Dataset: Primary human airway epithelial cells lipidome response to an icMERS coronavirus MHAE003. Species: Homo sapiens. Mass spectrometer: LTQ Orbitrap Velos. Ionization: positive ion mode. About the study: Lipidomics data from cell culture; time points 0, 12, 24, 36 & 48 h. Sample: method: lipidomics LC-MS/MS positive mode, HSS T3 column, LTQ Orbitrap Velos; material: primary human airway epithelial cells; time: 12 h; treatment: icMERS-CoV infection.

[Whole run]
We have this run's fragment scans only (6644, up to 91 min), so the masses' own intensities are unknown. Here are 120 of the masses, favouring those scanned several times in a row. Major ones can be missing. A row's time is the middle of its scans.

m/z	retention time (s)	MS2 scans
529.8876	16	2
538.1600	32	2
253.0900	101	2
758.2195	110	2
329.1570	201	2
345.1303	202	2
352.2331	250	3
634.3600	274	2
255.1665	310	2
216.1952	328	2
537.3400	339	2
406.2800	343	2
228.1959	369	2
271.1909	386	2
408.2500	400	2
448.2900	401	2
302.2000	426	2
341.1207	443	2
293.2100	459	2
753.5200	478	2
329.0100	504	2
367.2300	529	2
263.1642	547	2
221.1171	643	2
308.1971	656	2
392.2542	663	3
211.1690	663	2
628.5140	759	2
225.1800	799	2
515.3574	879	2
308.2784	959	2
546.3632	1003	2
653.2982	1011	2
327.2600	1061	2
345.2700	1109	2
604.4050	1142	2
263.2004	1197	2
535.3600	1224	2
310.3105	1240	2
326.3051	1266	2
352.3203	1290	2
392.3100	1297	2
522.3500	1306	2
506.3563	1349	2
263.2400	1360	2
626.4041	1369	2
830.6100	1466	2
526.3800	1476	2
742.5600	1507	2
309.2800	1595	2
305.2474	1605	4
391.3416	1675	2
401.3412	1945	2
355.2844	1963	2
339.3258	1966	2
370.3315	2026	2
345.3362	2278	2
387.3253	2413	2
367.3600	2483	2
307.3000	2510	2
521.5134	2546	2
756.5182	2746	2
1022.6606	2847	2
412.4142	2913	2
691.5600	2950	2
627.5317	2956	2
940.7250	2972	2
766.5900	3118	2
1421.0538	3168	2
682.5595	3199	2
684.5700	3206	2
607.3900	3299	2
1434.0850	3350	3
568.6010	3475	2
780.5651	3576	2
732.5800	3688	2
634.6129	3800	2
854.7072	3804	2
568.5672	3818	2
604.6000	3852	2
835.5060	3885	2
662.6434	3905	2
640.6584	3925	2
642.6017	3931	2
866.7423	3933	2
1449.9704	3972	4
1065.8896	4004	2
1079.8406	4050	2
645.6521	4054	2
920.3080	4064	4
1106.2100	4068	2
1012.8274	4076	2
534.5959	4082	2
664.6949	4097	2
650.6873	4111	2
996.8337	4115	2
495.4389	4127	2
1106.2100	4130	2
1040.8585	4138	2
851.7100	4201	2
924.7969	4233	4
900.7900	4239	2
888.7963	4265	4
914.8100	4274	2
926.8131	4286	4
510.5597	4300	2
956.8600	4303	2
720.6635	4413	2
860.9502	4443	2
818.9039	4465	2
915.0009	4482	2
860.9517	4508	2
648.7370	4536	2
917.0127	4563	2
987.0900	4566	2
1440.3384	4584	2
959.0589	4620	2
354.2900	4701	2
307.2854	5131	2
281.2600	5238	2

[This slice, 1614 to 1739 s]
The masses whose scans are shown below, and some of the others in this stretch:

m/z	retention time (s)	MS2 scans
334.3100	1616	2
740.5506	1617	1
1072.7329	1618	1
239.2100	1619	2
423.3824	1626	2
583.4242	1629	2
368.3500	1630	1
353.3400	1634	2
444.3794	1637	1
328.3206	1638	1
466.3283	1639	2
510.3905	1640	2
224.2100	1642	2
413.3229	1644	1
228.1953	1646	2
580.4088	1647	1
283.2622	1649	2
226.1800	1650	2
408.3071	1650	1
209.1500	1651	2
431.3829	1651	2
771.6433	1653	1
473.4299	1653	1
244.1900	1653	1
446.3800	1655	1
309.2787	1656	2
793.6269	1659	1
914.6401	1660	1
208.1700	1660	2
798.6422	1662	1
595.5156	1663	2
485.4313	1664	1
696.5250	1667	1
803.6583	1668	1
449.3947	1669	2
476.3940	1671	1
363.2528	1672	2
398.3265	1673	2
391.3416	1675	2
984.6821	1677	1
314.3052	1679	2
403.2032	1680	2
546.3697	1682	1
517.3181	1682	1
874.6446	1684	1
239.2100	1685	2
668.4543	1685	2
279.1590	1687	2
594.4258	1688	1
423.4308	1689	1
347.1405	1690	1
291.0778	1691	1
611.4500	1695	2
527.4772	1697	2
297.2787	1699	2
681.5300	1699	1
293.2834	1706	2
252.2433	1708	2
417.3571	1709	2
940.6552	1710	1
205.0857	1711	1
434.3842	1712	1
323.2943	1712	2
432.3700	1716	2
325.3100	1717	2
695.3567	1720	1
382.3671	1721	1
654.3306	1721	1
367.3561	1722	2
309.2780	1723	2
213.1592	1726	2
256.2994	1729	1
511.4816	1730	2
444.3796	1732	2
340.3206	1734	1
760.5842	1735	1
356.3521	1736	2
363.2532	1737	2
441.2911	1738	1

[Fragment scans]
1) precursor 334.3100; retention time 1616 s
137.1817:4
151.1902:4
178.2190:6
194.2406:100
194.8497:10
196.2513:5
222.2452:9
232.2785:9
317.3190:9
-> Ion formula C22H40NO+; adduct and structure open. A better scan would help confirm this. Much of the strong signal is not assigned to this ion.

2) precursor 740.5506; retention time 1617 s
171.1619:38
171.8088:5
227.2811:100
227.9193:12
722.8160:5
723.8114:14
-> Best ion formula, uncertain: C38H78NO12+. A better scan would help confirm this. Much of the strong signal is not assigned to this ion.

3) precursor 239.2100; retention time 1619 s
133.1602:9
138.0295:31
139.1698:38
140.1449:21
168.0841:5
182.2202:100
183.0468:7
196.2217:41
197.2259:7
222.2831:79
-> Ion formula C14H27N2O+; adduct and structure open. A better scan would help confirm this. Much of the strong signal is not assigned to this ion.

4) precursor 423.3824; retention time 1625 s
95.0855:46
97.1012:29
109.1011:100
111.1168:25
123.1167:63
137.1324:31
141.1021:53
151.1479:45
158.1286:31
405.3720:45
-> Losses from the precursor: H2O to 405.3720. Ion C27H51O3+, likely [M+H]+ of C27H50O3; structure open.

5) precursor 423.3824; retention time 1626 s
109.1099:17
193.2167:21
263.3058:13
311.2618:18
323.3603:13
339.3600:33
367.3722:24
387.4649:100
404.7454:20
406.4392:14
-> Ion formula C27H51O3+; adduct and structure open. A better scan would help confirm this. Much of the strong signal is not assigned to this ion.

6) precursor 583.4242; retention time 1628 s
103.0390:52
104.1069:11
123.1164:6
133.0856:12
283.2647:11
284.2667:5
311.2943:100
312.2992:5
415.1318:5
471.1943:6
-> Low-mass fragments fit 123.1164 C9H15+, 104.1069 C5H14NO+, 103.0390 C4H7O3+.

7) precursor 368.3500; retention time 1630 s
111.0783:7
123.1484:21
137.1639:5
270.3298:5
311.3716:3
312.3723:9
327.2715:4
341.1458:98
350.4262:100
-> Best ion formula, uncertain: C23H46NO2+. A better scan would help confirm this. Much of the strong signal is not assigned to this ion.

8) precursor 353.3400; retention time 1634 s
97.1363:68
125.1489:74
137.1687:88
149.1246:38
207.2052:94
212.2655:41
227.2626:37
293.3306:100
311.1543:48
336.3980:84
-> Ion formula C23H45O2+; adduct and structure open. A better scan would help confirm this. Much of the strong signal is not assigned to this ion.

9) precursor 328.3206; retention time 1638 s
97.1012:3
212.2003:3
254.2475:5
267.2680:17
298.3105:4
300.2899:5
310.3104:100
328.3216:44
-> Losses from the precursor: H2O to 310.3104. Peaks explained: 310.3104 C20H40NO+, 300.2899 C18H38NO2+, 267.2680 C18H35O+, 254.2475 C16H32NO+. [M+H]+ of C20H41NO2; a weak lead is NAE 18:0, CCCCCCCCCCCCCCCCCC(=O)NCCO or something close to it.
Structure candidates for C20H41NO2 [M+H]+, most likely first:
  NAE 18:0, CCCCCCCCCCCCCCCCCC(=O)NCCO 35%
  N-(hydroxymethyl)-N-methyloctadecanamide, CCCCCCCCCCCCCCCCCC(=O)N(C)CO 7%
  none of these 58%

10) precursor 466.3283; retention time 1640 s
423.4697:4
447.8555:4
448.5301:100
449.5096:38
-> Ion formula C23H49NO6P+; adduct and structure open. A better scan would help confirm this. Much of the strong signal is not assigned to this ion.

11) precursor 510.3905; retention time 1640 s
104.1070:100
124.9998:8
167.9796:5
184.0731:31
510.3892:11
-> Probably LPC O-18:0, C26H56NO6P, as [M+H]+.

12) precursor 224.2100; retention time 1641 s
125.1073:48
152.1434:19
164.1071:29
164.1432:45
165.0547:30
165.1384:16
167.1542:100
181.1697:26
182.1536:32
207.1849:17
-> Losses from the precursor: NH3 to 207.1849. Low-mass fragments fit 165.1384 C10H17N2+, 164.1432 C11H18N+.

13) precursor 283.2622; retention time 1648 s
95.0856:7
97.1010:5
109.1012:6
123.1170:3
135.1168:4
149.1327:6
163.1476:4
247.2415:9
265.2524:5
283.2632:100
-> Losses from the precursor: H2O to 265.2524, 2 H2O to 247.2415. Ion C18H35O2+, likely [M+H]+ of C18H34O2; structure open.

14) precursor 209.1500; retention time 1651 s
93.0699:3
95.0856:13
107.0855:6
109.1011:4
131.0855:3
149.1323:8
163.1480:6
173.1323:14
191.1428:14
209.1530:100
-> Unassigned.

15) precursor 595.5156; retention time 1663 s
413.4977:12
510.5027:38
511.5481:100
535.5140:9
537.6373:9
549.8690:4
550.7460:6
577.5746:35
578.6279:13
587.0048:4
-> Reads as inorganic or metal-containing ion.

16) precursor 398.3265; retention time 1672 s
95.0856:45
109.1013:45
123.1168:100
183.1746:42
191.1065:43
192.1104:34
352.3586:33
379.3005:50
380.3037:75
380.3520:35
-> Low-mass fragments fit 123.1168 C9H15+, 109.1013 C8H13+, 95.0856 C7H11+.

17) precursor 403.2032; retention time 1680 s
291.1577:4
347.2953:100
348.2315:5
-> Best ion formula, uncertain: C23H32O4P+. A better scan would help confirm this. Much of the strong signal is not assigned to this ion.

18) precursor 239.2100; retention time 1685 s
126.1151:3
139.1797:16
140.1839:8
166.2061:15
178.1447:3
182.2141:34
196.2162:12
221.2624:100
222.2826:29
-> Ion formula C14H27N2O+; adduct and structure open. A better scan would help confirm this. Much of the strong signal is not assigned to this ion.

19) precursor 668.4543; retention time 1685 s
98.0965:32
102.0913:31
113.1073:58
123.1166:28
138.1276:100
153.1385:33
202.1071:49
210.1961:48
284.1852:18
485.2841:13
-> Low-mass fragments fit 153.1385 C9H17N2+, 138.1276 C9H16N+, 123.1166 C9H15+, 113.1073 C6H13N2+, 98.0965 C6H12N+.

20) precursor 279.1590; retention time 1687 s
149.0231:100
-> [M+H]+ of C16H22O4; a weak lead is Dibutyl phthalate, CCCCOC(=O)c1ccccc1C(=O)OCCCC or something close to it.

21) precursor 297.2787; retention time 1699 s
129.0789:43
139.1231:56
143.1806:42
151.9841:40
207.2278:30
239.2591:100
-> Ion formula C19H37O2+; adduct and structure open. A better scan would help confirm this. Much of the strong signal is not assigned to this ion.

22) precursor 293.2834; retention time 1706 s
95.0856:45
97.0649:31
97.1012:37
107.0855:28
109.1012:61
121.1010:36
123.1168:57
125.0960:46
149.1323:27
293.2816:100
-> Low-mass fragments fit 123.1168 C9H15+, 121.1010 C9H13+, 109.1012 C8H13+, 97.1012 C7H13+, 95.0856 C7H11+.

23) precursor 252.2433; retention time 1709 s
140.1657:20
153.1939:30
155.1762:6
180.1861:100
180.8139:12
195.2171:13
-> Ion formula C15H30N3+; adduct and structure open. A better scan would help confirm this.

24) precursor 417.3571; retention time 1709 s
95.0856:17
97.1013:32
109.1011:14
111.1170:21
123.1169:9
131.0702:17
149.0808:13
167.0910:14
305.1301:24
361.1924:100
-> Best ion formula, uncertain: C24H49O5+.
Structure candidates for C24H48O5 [M+H]+, most likely first:
  CCCCCCCCC=CCCCCCCCCOCC(O)COCC(O)CO 44%
  none of these 56%

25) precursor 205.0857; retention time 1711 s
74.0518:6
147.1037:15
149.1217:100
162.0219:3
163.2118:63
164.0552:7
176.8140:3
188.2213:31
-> Ion formula C12H13O3+; adduct and structure open. A better scan would help confirm this. Much of the strong signal is not assigned to this ion.

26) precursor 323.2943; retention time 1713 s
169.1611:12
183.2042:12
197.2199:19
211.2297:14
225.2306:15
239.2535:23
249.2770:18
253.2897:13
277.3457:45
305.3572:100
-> Ion formula C21H39O2+; adduct and structure open. A better scan would help confirm this. Much of the strong signal is not assigned to this ion.

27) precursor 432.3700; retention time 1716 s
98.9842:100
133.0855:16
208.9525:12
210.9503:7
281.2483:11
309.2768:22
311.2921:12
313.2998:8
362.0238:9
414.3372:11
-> Best ion formula, uncertain: C24H50NO5+. A better scan would help confirm this.

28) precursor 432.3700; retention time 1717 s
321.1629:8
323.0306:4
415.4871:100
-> Best ion formula, uncertain: C24H50NO5+. A better scan would help confirm this. Much of the strong signal is not assigned to this ion.

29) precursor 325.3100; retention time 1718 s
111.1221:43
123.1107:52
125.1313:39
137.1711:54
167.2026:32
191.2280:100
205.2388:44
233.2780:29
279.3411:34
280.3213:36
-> Ion formula C21H41O2+; adduct and structure open. A better scan would help confirm this. Much of the strong signal is not assigned to this ion.

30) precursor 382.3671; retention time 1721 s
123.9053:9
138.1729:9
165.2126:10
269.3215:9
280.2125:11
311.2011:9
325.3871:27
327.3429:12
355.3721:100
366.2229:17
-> Best ion formula, uncertain: C24H48NO2+. Much of the strong signal is not assigned to this ion.

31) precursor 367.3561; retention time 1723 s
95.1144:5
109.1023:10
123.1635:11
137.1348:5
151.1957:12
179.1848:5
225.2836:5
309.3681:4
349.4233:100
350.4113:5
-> Best ion formula, uncertain: C24H47O2+. Much of the strong signal is not assigned to this ion.

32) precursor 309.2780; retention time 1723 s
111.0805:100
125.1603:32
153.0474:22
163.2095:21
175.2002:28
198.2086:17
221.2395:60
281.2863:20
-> Ion C20H37O2+, likely [M+H]+ of C20H36O2; structure open. Much of the strong signal is not assigned to this ion.

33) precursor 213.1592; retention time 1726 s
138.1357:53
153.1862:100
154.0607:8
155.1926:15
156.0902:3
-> Best ion formula, uncertain: C11H21N2O2+. Much of the strong signal is not assigned to this ion.

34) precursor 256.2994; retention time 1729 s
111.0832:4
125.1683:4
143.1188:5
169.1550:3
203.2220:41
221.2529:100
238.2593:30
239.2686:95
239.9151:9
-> Best ion formula, uncertain: C17H38N+. Much of the strong signal is not assigned to this ion.

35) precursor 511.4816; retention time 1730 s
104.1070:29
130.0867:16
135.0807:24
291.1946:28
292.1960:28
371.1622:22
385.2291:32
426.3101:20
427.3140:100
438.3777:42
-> Low-mass fragments fit 135.0807 C9H11O+, 130.0867 C6H12NO2+, 104.1070 C5H14NO+.

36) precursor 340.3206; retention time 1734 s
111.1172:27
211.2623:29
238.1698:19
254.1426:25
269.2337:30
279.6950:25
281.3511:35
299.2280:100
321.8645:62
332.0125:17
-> Best ion formula, uncertain: C21H42NO2+. Much of the strong signal is not assigned to this ion.

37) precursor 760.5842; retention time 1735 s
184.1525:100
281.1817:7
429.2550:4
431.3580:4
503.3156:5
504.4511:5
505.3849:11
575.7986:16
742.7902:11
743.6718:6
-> Best ion formula, uncertain: C42H83NO8P+. A better scan would help confirm this. Much of the strong signal is not assigned to this ion.

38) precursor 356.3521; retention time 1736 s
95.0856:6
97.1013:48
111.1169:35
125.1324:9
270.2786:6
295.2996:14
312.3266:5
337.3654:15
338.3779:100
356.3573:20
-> Best ion formula, uncertain: C22H46NO2+. A better scan would help confirm this.

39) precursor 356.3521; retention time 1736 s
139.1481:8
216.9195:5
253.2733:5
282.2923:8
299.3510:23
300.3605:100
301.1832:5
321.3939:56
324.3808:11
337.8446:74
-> Best ion formula, uncertain: C22H46NO2+. Much of the strong signal is not assigned to this ion.

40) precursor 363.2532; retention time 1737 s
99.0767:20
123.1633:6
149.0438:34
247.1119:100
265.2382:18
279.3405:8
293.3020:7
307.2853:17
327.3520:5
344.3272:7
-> Ion formula C22H35O4+; adduct and structure open. A better scan would help confirm this. Much of the strong signal is not assigned to this ion.

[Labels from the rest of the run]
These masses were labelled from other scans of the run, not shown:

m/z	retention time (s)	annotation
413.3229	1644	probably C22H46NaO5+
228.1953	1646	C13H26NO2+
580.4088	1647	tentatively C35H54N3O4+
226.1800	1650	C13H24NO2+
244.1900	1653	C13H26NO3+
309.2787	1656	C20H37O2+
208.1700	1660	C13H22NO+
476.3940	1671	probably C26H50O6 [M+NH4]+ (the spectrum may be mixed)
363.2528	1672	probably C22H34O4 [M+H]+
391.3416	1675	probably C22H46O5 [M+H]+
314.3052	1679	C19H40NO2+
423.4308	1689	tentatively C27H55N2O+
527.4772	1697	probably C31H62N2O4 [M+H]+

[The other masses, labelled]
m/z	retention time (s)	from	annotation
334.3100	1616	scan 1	probably C22H40NO+ (the spectrum may be mixed)
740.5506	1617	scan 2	tentatively C38H78NO12+ (the spectrum may be mixed)
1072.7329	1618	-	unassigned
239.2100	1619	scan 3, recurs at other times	probably C14H27N2O+ (the spectrum may be mixed) (perhaps background, or a peak's tail)
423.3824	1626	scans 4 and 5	probably C27H50O3 [M+H]+
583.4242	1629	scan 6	unassigned
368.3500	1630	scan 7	tentatively C23H46NO2+ (the spectrum may be mixed)
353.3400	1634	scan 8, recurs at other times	probably C23H45O2+ (the spectrum may be mixed) (perhaps background, or a peak's tail)
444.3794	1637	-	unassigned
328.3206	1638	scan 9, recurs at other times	tentatively NAE 18:0 or an isomer, C20H41NO2 [M+H]+ (perhaps background, or a peak's tail)
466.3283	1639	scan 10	probably C23H49NO6P+ (the spectrum may be mixed)
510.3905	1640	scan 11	likely LPC O-18:0, C26H56NO6P [M+H]+
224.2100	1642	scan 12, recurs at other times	unassigned (perhaps background, or a peak's tail)
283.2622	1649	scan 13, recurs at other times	probably C18H34O2 [M+H]+ (perhaps background, or a peak's tail)
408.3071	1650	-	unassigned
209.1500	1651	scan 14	unassigned
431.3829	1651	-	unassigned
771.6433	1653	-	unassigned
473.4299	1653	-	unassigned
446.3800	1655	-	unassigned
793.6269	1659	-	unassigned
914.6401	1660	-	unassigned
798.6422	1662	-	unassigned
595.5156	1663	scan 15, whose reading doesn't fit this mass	unassigned
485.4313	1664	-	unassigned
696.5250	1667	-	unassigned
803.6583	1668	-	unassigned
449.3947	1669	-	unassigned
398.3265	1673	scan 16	unassigned
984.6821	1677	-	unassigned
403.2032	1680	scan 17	tentatively C23H32O4P+ (the spectrum may be mixed)
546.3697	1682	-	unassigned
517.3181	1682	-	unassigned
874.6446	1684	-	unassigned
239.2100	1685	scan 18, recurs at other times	probably C14H27N2O+ (the spectrum may be mixed) (perhaps background, or a peak's tail)
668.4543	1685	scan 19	unassigned
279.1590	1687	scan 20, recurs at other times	tentatively Dibutyl phthalate or an isomer, C16H22O4 [M+H]+, usually a lab contaminant (perhaps background, or a peak's tail)
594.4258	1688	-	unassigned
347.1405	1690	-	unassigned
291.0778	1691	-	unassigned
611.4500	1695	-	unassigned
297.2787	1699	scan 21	probably C19H37O2+ (the spectrum may be mixed)
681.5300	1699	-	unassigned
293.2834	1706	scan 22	unassigned
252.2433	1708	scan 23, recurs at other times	probably C15H30N3+ (perhaps background, or a peak's tail)
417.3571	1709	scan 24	tentatively C24H49O5+
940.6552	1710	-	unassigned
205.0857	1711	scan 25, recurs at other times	probably C12H13O3+ (the spectrum may be mixed) (perhaps background, or a peak's tail)
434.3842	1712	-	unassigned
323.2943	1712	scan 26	probably C21H39O2+ (the spectrum may be mixed)
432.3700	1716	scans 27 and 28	tentatively C24H50NO5+
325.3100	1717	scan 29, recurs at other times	probably C21H41O2+ (the spectrum may be mixed) (perhaps background, or a peak's tail)
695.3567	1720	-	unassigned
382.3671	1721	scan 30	tentatively C24H48NO2+ (the spectrum may be mixed)
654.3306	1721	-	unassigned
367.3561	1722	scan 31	tentatively C24H47O2+ (the spectrum may be mixed)
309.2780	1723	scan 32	probably C20H36O2 [M+H]+ (the spectrum may be mixed)
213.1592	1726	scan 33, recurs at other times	tentatively C11H21N2O2+ (the spectrum may be mixed) (perhaps background, or a peak's tail)
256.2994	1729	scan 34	tentatively C17H38N+ (the spectrum may be mixed)
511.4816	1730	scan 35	unassigned
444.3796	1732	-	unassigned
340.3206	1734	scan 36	tentatively C21H42NO2+ (the spectrum may be mixed)
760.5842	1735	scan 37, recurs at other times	tentatively C42H83NO8P+ (the spectrum may be mixed) (perhaps background, or a peak's tail)
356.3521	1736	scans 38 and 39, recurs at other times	tentatively C22H46NO2+ (perhaps background, or a peak's tail)
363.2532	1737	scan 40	probably C22H35O4+ (the spectrum may be mixed)
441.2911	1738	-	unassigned